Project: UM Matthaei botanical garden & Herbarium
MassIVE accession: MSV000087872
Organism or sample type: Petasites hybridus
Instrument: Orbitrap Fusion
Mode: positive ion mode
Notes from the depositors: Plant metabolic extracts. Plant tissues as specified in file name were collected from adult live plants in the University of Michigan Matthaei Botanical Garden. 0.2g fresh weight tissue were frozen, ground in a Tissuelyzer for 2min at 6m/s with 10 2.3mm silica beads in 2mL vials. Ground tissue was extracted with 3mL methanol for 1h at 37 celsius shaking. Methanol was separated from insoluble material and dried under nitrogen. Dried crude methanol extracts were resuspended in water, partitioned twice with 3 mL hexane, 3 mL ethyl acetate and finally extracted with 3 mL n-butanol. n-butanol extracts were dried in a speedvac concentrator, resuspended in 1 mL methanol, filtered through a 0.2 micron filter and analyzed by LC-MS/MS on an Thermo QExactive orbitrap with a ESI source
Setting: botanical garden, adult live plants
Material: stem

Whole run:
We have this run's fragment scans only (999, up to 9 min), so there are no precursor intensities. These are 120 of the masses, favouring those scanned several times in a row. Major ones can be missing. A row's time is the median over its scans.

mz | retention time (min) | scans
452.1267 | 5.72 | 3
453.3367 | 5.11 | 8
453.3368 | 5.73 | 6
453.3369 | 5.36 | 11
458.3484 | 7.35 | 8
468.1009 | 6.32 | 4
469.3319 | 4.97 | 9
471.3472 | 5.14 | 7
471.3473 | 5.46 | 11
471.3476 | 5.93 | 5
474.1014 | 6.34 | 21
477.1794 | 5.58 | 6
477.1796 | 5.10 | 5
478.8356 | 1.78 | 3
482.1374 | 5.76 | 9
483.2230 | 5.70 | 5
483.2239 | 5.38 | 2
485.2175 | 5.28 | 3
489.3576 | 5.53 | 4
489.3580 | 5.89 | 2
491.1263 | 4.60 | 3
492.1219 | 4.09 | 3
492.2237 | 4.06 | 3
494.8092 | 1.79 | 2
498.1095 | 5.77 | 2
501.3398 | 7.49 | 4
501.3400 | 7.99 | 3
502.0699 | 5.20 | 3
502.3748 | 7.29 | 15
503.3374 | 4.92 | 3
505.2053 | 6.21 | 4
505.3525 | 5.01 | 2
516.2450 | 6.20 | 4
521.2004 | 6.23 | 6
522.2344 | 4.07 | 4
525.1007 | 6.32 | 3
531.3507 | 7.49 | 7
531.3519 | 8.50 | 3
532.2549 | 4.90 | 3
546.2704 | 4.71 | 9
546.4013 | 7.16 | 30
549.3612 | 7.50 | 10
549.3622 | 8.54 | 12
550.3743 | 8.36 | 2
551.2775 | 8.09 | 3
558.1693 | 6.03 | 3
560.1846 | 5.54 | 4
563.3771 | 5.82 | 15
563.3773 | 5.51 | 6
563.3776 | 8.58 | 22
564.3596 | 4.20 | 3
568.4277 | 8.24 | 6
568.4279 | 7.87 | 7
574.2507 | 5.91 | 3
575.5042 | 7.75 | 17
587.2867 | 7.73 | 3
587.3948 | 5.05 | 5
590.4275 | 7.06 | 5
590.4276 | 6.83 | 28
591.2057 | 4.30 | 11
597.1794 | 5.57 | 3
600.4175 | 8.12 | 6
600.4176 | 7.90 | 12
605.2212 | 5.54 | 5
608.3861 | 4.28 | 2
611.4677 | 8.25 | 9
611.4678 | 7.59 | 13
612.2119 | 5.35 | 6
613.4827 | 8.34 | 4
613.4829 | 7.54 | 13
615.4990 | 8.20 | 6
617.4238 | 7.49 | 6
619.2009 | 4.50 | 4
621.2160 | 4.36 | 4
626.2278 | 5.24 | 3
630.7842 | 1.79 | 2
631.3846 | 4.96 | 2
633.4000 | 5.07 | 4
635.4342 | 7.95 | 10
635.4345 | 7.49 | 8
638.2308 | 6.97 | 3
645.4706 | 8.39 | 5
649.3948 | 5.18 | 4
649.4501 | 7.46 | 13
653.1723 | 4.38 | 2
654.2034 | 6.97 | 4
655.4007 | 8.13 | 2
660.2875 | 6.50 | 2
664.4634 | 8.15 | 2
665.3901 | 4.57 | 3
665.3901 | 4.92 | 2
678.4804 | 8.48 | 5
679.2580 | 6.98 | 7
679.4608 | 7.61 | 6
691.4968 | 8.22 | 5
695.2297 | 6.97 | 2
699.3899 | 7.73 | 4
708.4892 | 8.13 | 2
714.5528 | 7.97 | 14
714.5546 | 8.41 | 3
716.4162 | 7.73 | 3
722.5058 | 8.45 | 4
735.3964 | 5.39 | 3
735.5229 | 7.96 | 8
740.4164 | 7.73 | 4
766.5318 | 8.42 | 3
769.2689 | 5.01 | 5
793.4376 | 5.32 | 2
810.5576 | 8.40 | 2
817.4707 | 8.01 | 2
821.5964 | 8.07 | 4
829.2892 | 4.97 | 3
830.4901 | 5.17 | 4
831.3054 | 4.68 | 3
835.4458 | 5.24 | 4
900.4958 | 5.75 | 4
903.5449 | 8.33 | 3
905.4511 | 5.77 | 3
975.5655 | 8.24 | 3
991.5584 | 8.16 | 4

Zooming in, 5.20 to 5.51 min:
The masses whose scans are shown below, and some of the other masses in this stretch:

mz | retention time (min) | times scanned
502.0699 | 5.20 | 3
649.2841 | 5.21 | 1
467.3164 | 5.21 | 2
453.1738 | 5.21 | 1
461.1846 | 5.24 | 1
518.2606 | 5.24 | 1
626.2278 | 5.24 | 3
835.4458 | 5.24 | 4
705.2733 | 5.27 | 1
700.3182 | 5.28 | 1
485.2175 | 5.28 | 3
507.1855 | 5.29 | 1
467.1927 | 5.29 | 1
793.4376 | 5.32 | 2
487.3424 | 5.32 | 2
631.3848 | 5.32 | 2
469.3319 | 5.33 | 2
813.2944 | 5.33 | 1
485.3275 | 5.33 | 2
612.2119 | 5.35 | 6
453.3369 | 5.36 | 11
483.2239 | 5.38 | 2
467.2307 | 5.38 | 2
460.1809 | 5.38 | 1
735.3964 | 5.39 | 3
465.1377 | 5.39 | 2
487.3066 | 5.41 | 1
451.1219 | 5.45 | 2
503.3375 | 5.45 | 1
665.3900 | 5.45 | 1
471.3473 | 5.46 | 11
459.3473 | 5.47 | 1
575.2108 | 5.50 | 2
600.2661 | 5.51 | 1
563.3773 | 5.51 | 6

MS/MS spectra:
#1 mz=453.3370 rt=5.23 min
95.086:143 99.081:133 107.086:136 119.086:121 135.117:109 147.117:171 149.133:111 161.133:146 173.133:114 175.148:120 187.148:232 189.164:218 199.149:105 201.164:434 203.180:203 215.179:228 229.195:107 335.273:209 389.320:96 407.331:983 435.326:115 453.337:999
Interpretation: The ion is C30H45O3+. Likely class: Prenol lipids.
Peak assignments:
453.337 = C30H45O3+ precursor
435.326 = C30H43O2+ (H2O lost)
407.331 = C29H43O+ (CH2O2 lost)
389.320 = C29H41+ (CH2O2 + H2O lost)
335.273 = C25H35+
229.195 = C17H25+
215.179 = C16H23+
203.180 = C15H23+
201.164 = C15H21+
199.149 = C15H19+
189.164 = C14H21+
187.148 = C14H19+
175.148 = C13H19+
173.133 = C13H17+
161.133 = C12H17+
149.133 = C11H17+
147.117 = C11H15+
135.117 = C10H15+
119.086 = C9H11+
107.086 = C8H11+
99.081 = C6H11O+
95.086 = C7H11+

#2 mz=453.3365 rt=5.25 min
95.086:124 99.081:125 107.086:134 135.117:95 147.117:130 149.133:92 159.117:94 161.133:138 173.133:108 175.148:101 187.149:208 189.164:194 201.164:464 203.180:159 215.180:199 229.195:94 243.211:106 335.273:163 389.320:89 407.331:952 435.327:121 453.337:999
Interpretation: The ion is C30H45O3+. Likely class: Prenol lipids.
Peak assignments:
453.337 = C30H45O3+ precursor
435.327 = C30H43O2+ (H2O lost)
407.331 = C29H43O+ (CH2O2 lost)
389.320 = C29H41+ (CH2O2 + H2O lost)
335.273 = C25H35+
243.211 = C18H27+
229.195 = C17H25+
215.180 = C16H23+
203.180 = C15H23+
201.164 = C15H21+
189.164 = C14H21+
187.149 = C14H19+
175.148 = C13H19+
173.133 = C13H17+
161.133 = C12H17+
159.117 = C12H15+
149.133 = C11H17+
147.117 = C11H15+
135.117 = C10H15+
107.086 = C8H11+
99.081 = C6H11O+
95.086 = C7H11+

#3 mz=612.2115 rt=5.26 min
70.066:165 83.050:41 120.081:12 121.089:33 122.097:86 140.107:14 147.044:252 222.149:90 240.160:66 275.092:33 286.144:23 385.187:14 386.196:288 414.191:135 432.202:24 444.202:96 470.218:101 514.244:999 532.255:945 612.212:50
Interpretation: Mass differences fit SO3 to 532.255. Fragments with one fitting formula: 122.097 C8H12N+, 70.066 C4H8N+.

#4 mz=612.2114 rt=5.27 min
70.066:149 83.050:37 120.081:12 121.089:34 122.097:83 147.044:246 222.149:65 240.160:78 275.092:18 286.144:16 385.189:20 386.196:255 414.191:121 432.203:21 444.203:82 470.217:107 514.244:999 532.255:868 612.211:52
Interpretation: Mass differences fit SO3 to 532.255. Fragments with one fitting formula: 122.097 C8H12N+, 70.066 C4H8N+.

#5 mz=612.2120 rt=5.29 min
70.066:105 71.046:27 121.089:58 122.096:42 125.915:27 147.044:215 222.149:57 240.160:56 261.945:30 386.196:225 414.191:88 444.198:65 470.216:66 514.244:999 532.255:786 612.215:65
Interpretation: Mass differences fit SO3 to 532.255. Fragments with one fitting formula: 70.066 C4H8N+. Formula candidates: C28H40NO10P2+ 0.09.

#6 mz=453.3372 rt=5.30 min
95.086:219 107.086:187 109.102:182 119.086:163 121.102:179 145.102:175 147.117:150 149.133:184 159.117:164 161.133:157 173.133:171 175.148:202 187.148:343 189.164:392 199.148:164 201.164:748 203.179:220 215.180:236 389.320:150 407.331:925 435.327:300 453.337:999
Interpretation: The ion is C30H45O3+. Likely class: Prenol lipids.
Peak assignments:
453.337 = C30H45O3+ precursor
435.327 = C30H43O2+ (H2O lost)
407.331 = C29H43O+ (CH2O2 lost)
389.320 = C29H41+ (CH2O2 + H2O lost)
215.180 = C16H23+
203.179 = C15H23+
201.164 = C15H21+
199.148 = C15H19+
189.164 = C14H21+
187.148 = C14H19+
175.148 = C13H19+
173.133 = C13H17+
161.133 = C12H17+
159.117 = C12H15+
149.133 = C11H17+
147.117 = C11H15+
145.102 = C11H13+
121.102 = C9H13+
119.086 = C9H11+
109.102 = C8H13+
107.086 = C8H11+
95.086 = C7H11+

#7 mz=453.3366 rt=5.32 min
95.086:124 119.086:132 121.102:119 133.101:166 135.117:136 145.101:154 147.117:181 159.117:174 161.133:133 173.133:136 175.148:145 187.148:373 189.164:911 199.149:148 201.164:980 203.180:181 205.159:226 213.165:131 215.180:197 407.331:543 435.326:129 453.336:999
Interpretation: The ion is C30H45O3+. Likely class: Prenol lipids.
Peak assignments:
453.336 = C30H45O3+ precursor
435.326 = C30H43O2+ (H2O lost)
407.331 = C29H43O+ (CH2O2 lost)
215.180 = C16H23+
213.165 = C16H21+
205.159 = C14H21O+
203.180 = C15H23+
201.164 = C15H21+
199.149 = C15H19+
189.164 = C14H21+
187.148 = C14H19+
175.148 = C13H19+
173.133 = C13H17+
161.133 = C12H17+
159.117 = C12H15+
147.117 = C11H15+
145.101 = C11H13+
135.117 = C10H15+
133.101 = C10H13+
121.102 = C9H13+
119.086 = C9H11+
95.086 = C7H11+

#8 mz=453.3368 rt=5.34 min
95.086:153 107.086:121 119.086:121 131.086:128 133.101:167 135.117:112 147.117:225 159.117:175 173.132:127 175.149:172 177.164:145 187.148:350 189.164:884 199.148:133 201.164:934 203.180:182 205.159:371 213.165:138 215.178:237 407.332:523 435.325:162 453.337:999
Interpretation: The ion is C30H45O3+. Likely class: Prenol lipids.
Peak assignments:
453.337 = C30H45O3+ precursor
435.325 = C30H43O2+ (H2O lost)
407.332 = C29H43O+ (CH2O2 lost)
213.165 = C16H21+
205.159 = C14H21O+
203.180 = C15H23+
201.164 = C15H21+
199.148 = C15H19+
189.164 = C14H21+
187.148 = C14H19+
177.164 = C13H21+
175.149 = C13H19+
173.132 = C13H17+
159.117 = C12H15+
147.117 = C11H15+
135.117 = C10H15+
133.101 = C10H13+
131.086 = C10H11+
119.086 = C9H11+
107.086 = C8H11+
95.086 = C7H11+

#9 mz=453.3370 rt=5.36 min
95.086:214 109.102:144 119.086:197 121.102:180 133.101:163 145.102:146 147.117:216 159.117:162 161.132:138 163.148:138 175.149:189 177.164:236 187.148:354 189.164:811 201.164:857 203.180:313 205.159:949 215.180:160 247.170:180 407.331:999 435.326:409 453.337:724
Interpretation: The ion is C30H45O3+. Likely class: Prenol lipids.
Peak assignments:
453.337 = C30H45O3+ precursor
435.326 = C30H43O2+ (H2O lost)
407.331 = C29H43O+ (CH2O2 lost)
247.170 = C16H23O2+
215.180 = C16H23+
205.159 = C14H21O+
203.180 = C15H23+
201.164 = C15H21+
189.164 = C14H21+
187.148 = C14H19+
177.164 = C13H21+
175.149 = C13H19+
163.148 = C12H19+
161.132 = C12H17+
159.117 = C12H15+
147.117 = C11H15+
145.102 = C11H13+
133.101 = C10H13+
121.102 = C9H13+
119.086 = C9H11+
109.102 = C8H13+
95.086 = C7H11+

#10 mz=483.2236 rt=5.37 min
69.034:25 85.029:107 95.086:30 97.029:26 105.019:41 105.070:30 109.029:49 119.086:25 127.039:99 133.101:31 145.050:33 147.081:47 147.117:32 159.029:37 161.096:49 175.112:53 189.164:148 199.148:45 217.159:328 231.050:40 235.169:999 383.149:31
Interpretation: Likely formula C24H34O10 ([M+H]+, ion C24H35O10+). Likely class: Prenol lipids.
Peak assignments:
235.169 = C15H23O2+
231.050 = C9H11O7+
217.159 = C15H21O+
199.148 = C15H19+
189.164 = C14H21+
175.112 = C12H15O+
161.096 = C11H13O+
147.081 = C10H11O+
127.039 = C6H7O3+
109.029 = C6H5O2+
105.019 = C3H5O4+
85.029 = C4H5O2+

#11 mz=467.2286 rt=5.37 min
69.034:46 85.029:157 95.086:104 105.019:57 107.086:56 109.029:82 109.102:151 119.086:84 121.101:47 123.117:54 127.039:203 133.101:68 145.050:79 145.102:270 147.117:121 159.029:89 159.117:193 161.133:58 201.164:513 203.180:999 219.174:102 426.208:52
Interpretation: The ion is C24H35O9+. Likely class: Prenol lipids.
Peak assignments:
219.174 = C15H23O+
203.180 = C15H23+
201.164 = C15H21+
161.133 = C12H17+
159.117 = C12H15+
159.029 = C6H7O5+
147.117 = C11H15+
145.102 = C11H13+
145.050 = C6H9O4+
133.101 = C10H13+
127.039 = C6H7O3+
123.117 = C9H15+
121.101 = C9H13+
119.086 = C9H11+
109.102 = C8H13+
109.029 = C6H5O2+
107.086 = C8H11+
105.019 = C3H5O4+
95.086 = C7H11+
85.029 = C4H5O2+
69.034 = C4H5O+

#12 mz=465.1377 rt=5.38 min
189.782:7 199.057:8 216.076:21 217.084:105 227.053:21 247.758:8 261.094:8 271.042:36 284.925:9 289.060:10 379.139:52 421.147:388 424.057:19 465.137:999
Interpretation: Likely formula C20H26O11 ([M+Na]+, ion C20H26NaO11+).
Candidates for C20H26O11 [M+Na]+, with the chance of each:
CC=Cc1cc(OC)c(OC2OC(COC(=O)CC(=O)O)C(O)C(O)C2O)c(OC)c1 (in silico) 18%
not listed 82%
Peak assignments:
465.137 = C20H26NaO11+ precursor
421.147 = C19H26NaO9+ (CO2 lost)
271.042 = C9H12NaO8+
227.053 = C8H12NaO6+
217.084 = C11H14NaO3+

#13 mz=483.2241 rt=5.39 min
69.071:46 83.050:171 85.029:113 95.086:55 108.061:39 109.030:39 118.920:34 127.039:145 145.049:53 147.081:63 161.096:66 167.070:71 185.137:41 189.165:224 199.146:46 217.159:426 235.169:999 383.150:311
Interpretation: The ion is C24H35O10+. Likely class: Prenol lipids.
Peak assignments:
383.150 = C22H23O6+
235.169 = C15H23O2+
217.159 = C15H21O+
189.165 = C14H21+
167.070 = C9H11O3+
161.096 = C11H13O+
147.081 = C10H11O+
145.049 = C6H9O4+
127.039 = C6H7O3+
95.086 = C7H11+
85.029 = C4H5O2+
83.050 = C5H7O+
69.071 = C5H9+

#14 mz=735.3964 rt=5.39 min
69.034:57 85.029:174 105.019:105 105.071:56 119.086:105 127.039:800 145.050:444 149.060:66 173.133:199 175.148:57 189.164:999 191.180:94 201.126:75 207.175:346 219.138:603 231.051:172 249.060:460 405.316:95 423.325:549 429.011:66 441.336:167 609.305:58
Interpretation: Ion formula probably C39H59O13+.
Peak assignments:
441.336 = C29H45O3+
423.325 = C29H43O2+
405.316 = C29H41O+
249.060 = C9H13O8+
231.051 = C9H11O7+
219.138 = C14H19O2+
207.175 = C14H23O+
191.180 = C14H23+
189.164 = C14H21+
175.148 = C13H19+
173.133 = C13H17+
149.060 = C9H9O2+
145.050 = C6H9O4+
127.039 = C6H7O3+
119.086 = C9H11+
105.071 = C8H9+
105.019 = C3H5O4+
85.029 = C4H5O2+
69.034 = C4H5O+

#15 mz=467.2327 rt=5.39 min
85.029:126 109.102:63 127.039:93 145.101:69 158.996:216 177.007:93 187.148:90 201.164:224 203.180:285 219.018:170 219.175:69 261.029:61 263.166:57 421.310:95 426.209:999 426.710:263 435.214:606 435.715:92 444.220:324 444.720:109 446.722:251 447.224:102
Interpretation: Fragments with one fitting formula: 145.101 C11H13+, 127.039 C6H7O3+, 109.102 C8H13+, 85.029 C4H5O2+.

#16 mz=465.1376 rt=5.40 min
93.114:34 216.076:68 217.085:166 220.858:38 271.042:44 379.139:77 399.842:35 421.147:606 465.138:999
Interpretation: Likely formula C20H26O11 ([M+Na]+, ion C20H26NaO11+).
Candidates for C20H26O11 [M+Na]+, with the chance of each:
CC=Cc1cc(OC)c(OC2OC(COC(=O)CC(=O)O)C(O)C(O)C2O)c(OC)c1 (in silico) 18%
not listed 82%
Peak assignments:
465.138 = C20H26NaO11+ precursor
421.147 = C19H26NaO9+ (CO2 lost)
379.139 = C19H23O8+ (CH3NaO3 lost)
271.042 = C9H12NaO8+
217.085 = C11H14NaO3+
216.076 = C11H13NaO3+•

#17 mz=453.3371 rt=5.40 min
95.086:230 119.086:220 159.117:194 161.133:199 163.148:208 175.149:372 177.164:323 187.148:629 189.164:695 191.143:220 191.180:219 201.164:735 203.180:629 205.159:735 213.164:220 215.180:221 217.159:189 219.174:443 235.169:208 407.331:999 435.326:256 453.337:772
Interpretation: The ion is C30H45O3+. Likely class: Prenol lipids.
Peak assignments:
453.337 = C30H45O3+ precursor
435.326 = C30H43O2+ (H2O lost)
407.331 = C29H43O+ (CH2O2 lost)
235.169 = C15H23O2+
219.174 = C15H23O+
217.159 = C15H21O+
215.180 = C16H23+
213.164 = C16H21+
205.159 = C14H21O+
203.180 = C15H23+
201.164 = C15H21+
191.180 = C14H23+
191.143 = C13H19O+
189.164 = C14H21+
187.148 = C14H19+
177.164 = C13H21+
175.149 = C13H19+
163.148 = C12H19+
161.133 = C12H17+
159.117 = C12H15+
119.086 = C9H11+
95.086 = C7H11+

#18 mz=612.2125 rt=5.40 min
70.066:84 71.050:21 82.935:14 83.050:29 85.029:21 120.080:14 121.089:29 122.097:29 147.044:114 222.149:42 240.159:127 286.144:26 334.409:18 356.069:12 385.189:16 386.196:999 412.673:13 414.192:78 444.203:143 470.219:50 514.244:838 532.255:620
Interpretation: Mass differences fit SO3 to 532.255. Fragments with one fitting formula: 70.066 C4H8N+.

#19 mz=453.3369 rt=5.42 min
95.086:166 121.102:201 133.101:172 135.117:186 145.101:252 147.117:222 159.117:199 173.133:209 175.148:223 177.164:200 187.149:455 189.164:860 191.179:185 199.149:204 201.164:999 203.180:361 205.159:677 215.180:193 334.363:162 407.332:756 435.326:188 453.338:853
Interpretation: The ion is C30H45O3+. Likely class: Prenol lipids.
Peak assignments:
453.338 = C30H45O3+ precursor
435.326 = C30H43O2+ (H2O lost)
407.332 = C29H43O+ (CH2O2 lost)
215.180 = C16H23+
205.159 = C14H21O+
203.180 = C15H23+
201.164 = C15H21+
199.149 = C15H19+
191.179 = C14H23+
189.164 = C14H21+
187.149 = C14H19+
177.164 = C13H21+
175.148 = C13H19+
173.133 = C13H17+
159.117 = C12H15+
147.117 = C11H15+
145.101 = C11H13+
135.117 = C10H15+
133.101 = C10H13+
121.102 = C9H13+
95.086 = C7H11+

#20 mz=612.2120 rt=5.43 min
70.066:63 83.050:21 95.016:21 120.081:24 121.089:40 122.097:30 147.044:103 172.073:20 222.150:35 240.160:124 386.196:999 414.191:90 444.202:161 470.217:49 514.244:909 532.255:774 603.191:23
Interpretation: Mass differences fit SO3 to 532.255. Fragments with one fitting formula: 70.066 C4H8N+. Formula candidates: C28H40NO10P2+ 0.11.

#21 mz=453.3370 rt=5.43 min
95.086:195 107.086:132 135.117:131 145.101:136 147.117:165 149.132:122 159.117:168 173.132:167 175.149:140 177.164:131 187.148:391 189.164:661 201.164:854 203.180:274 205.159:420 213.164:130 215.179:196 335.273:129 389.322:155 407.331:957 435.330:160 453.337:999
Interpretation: The ion is C30H45O3+. Likely class: Prenol lipids.
Peak assignments:
453.337 = C30H45O3+ precursor
407.331 = C29H43O+ (CH2O2 lost)
389.322 = C29H41+ (CH2O2 + H2O lost)
335.273 = C25H35+
215.179 = C16H23+
213.164 = C16H21+
205.159 = C14H21O+
203.180 = C15H23+
201.164 = C15H21+
189.164 = C14H21+
187.148 = C14H19+
177.164 = C13H21+
175.149 = C13H19+
173.132 = C13H17+
159.117 = C12H15+
149.132 = C11H17+
147.117 = C11H15+
145.101 = C11H13+
135.117 = C10H15+
107.086 = C8H11+
95.086 = C7H11+

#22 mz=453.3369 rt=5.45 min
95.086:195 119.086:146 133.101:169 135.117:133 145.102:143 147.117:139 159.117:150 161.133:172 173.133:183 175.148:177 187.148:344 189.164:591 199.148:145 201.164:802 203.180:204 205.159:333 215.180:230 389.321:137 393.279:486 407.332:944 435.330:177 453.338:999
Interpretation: The ion is C30H45O3+. Likely class: Prenol lipids.
Peak assignments:
453.338 = C30H45O3+ precursor
407.332 = C29H43O+ (CH2O2 lost)
393.279 = C27H37O2+ (C3H8O lost)
389.321 = C29H41+ (CH2O2 + H2O lost)
215.180 = C16H23+
205.159 = C14H21O+
203.180 = C15H23+
201.164 = C15H21+
199.148 = C15H19+
189.164 = C14H21+
187.148 = C14H19+
175.148 = C13H19+
173.133 = C13H17+
161.133 = C12H17+
159.117 = C12H15+
147.117 = C11H15+
145.102 = C11H13+
135.117 = C10H15+
133.101 = C10H13+
119.086 = C9H11+
95.086 = C7H11+

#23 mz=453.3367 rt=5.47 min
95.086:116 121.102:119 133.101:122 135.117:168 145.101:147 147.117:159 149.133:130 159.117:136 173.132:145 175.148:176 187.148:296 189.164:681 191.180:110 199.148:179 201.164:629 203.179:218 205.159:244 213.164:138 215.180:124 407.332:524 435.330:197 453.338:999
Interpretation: The ion is C30H45O3+. Likely class: Prenol lipids.
Peak assignments:
453.338 = C30H45O3+ precursor
407.332 = C29H43O+ (CH2O2 lost)
215.180 = C16H23+
213.164 = C16H21+
205.159 = C14H21O+
203.179 = C15H23+
201.164 = C15H21+
199.148 = C15H19+
191.180 = C14H23+
189.164 = C14H21+
187.148 = C14H19+
175.148 = C13H19+
173.132 = C13H17+
159.117 = C12H15+
149.133 = C11H17+
147.117 = C11H15+
145.101 = C11H13+
135.117 = C10H15+
133.101 = C10H13+
121.102 = C9H13+
95.086 = C7H11+

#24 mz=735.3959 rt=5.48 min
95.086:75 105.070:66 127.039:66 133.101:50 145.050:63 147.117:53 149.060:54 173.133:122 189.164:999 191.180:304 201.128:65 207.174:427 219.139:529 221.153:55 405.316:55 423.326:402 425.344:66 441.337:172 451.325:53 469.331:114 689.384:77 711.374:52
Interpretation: Ion formula probably C39H59O13+.
Peak assignments:
469.331 = C30H45O4+
441.337 = C29H45O3+
425.344 = C29H45O2+
423.326 = C29H43O2+
405.316 = C29H41O+
221.153 = C14H21O2+
219.139 = C14H19O2+
207.174 = C14H23O+
201.128 = C14H17O+
191.180 = C14H23+
189.164 = C14H21+
173.133 = C13H17+
149.060 = C9H9O2+
147.117 = C11H15+
145.050 = C6H9O4+
133.101 = C10H13+
127.039 = C6H7O3+
105.070 = C8H9+
95.086 = C7H11+

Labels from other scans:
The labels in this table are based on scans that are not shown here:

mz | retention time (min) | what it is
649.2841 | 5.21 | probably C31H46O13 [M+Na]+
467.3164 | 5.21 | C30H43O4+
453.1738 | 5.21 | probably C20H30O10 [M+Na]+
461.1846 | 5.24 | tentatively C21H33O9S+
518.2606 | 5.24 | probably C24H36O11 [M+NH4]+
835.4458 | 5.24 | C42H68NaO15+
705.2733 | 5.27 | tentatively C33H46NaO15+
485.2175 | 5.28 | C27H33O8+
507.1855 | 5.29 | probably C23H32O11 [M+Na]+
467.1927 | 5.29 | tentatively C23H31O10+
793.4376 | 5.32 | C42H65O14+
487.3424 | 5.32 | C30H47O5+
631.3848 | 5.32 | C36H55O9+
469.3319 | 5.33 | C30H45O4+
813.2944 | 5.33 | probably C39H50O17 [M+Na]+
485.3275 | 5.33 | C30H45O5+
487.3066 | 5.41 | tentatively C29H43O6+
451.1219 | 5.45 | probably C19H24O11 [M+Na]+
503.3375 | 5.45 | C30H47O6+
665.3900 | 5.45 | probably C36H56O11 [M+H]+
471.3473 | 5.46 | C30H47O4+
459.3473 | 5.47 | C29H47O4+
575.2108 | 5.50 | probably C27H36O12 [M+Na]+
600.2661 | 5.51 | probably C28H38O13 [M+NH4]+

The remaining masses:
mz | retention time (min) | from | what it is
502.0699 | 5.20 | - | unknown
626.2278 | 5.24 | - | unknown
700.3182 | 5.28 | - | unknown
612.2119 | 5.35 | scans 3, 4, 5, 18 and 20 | unknown
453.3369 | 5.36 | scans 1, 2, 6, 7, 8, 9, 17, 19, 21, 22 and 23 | C30H45O3+
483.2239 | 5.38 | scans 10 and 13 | probably C24H34O10 [M+H]+
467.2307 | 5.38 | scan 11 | C24H35O9+
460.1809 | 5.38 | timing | probably [M+NH4]+ of the molecule that gives 465.1377 (C20H26O11)
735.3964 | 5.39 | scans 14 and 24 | tentatively C39H59O13+
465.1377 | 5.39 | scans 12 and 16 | probably C20H26O11 [M+Na]+
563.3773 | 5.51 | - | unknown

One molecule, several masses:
- At 5.39 min, 2 masses probably come from one molecule, C20H26O11: 465.1377 [M+Na]+ and 460.1809 [M+NH4]+.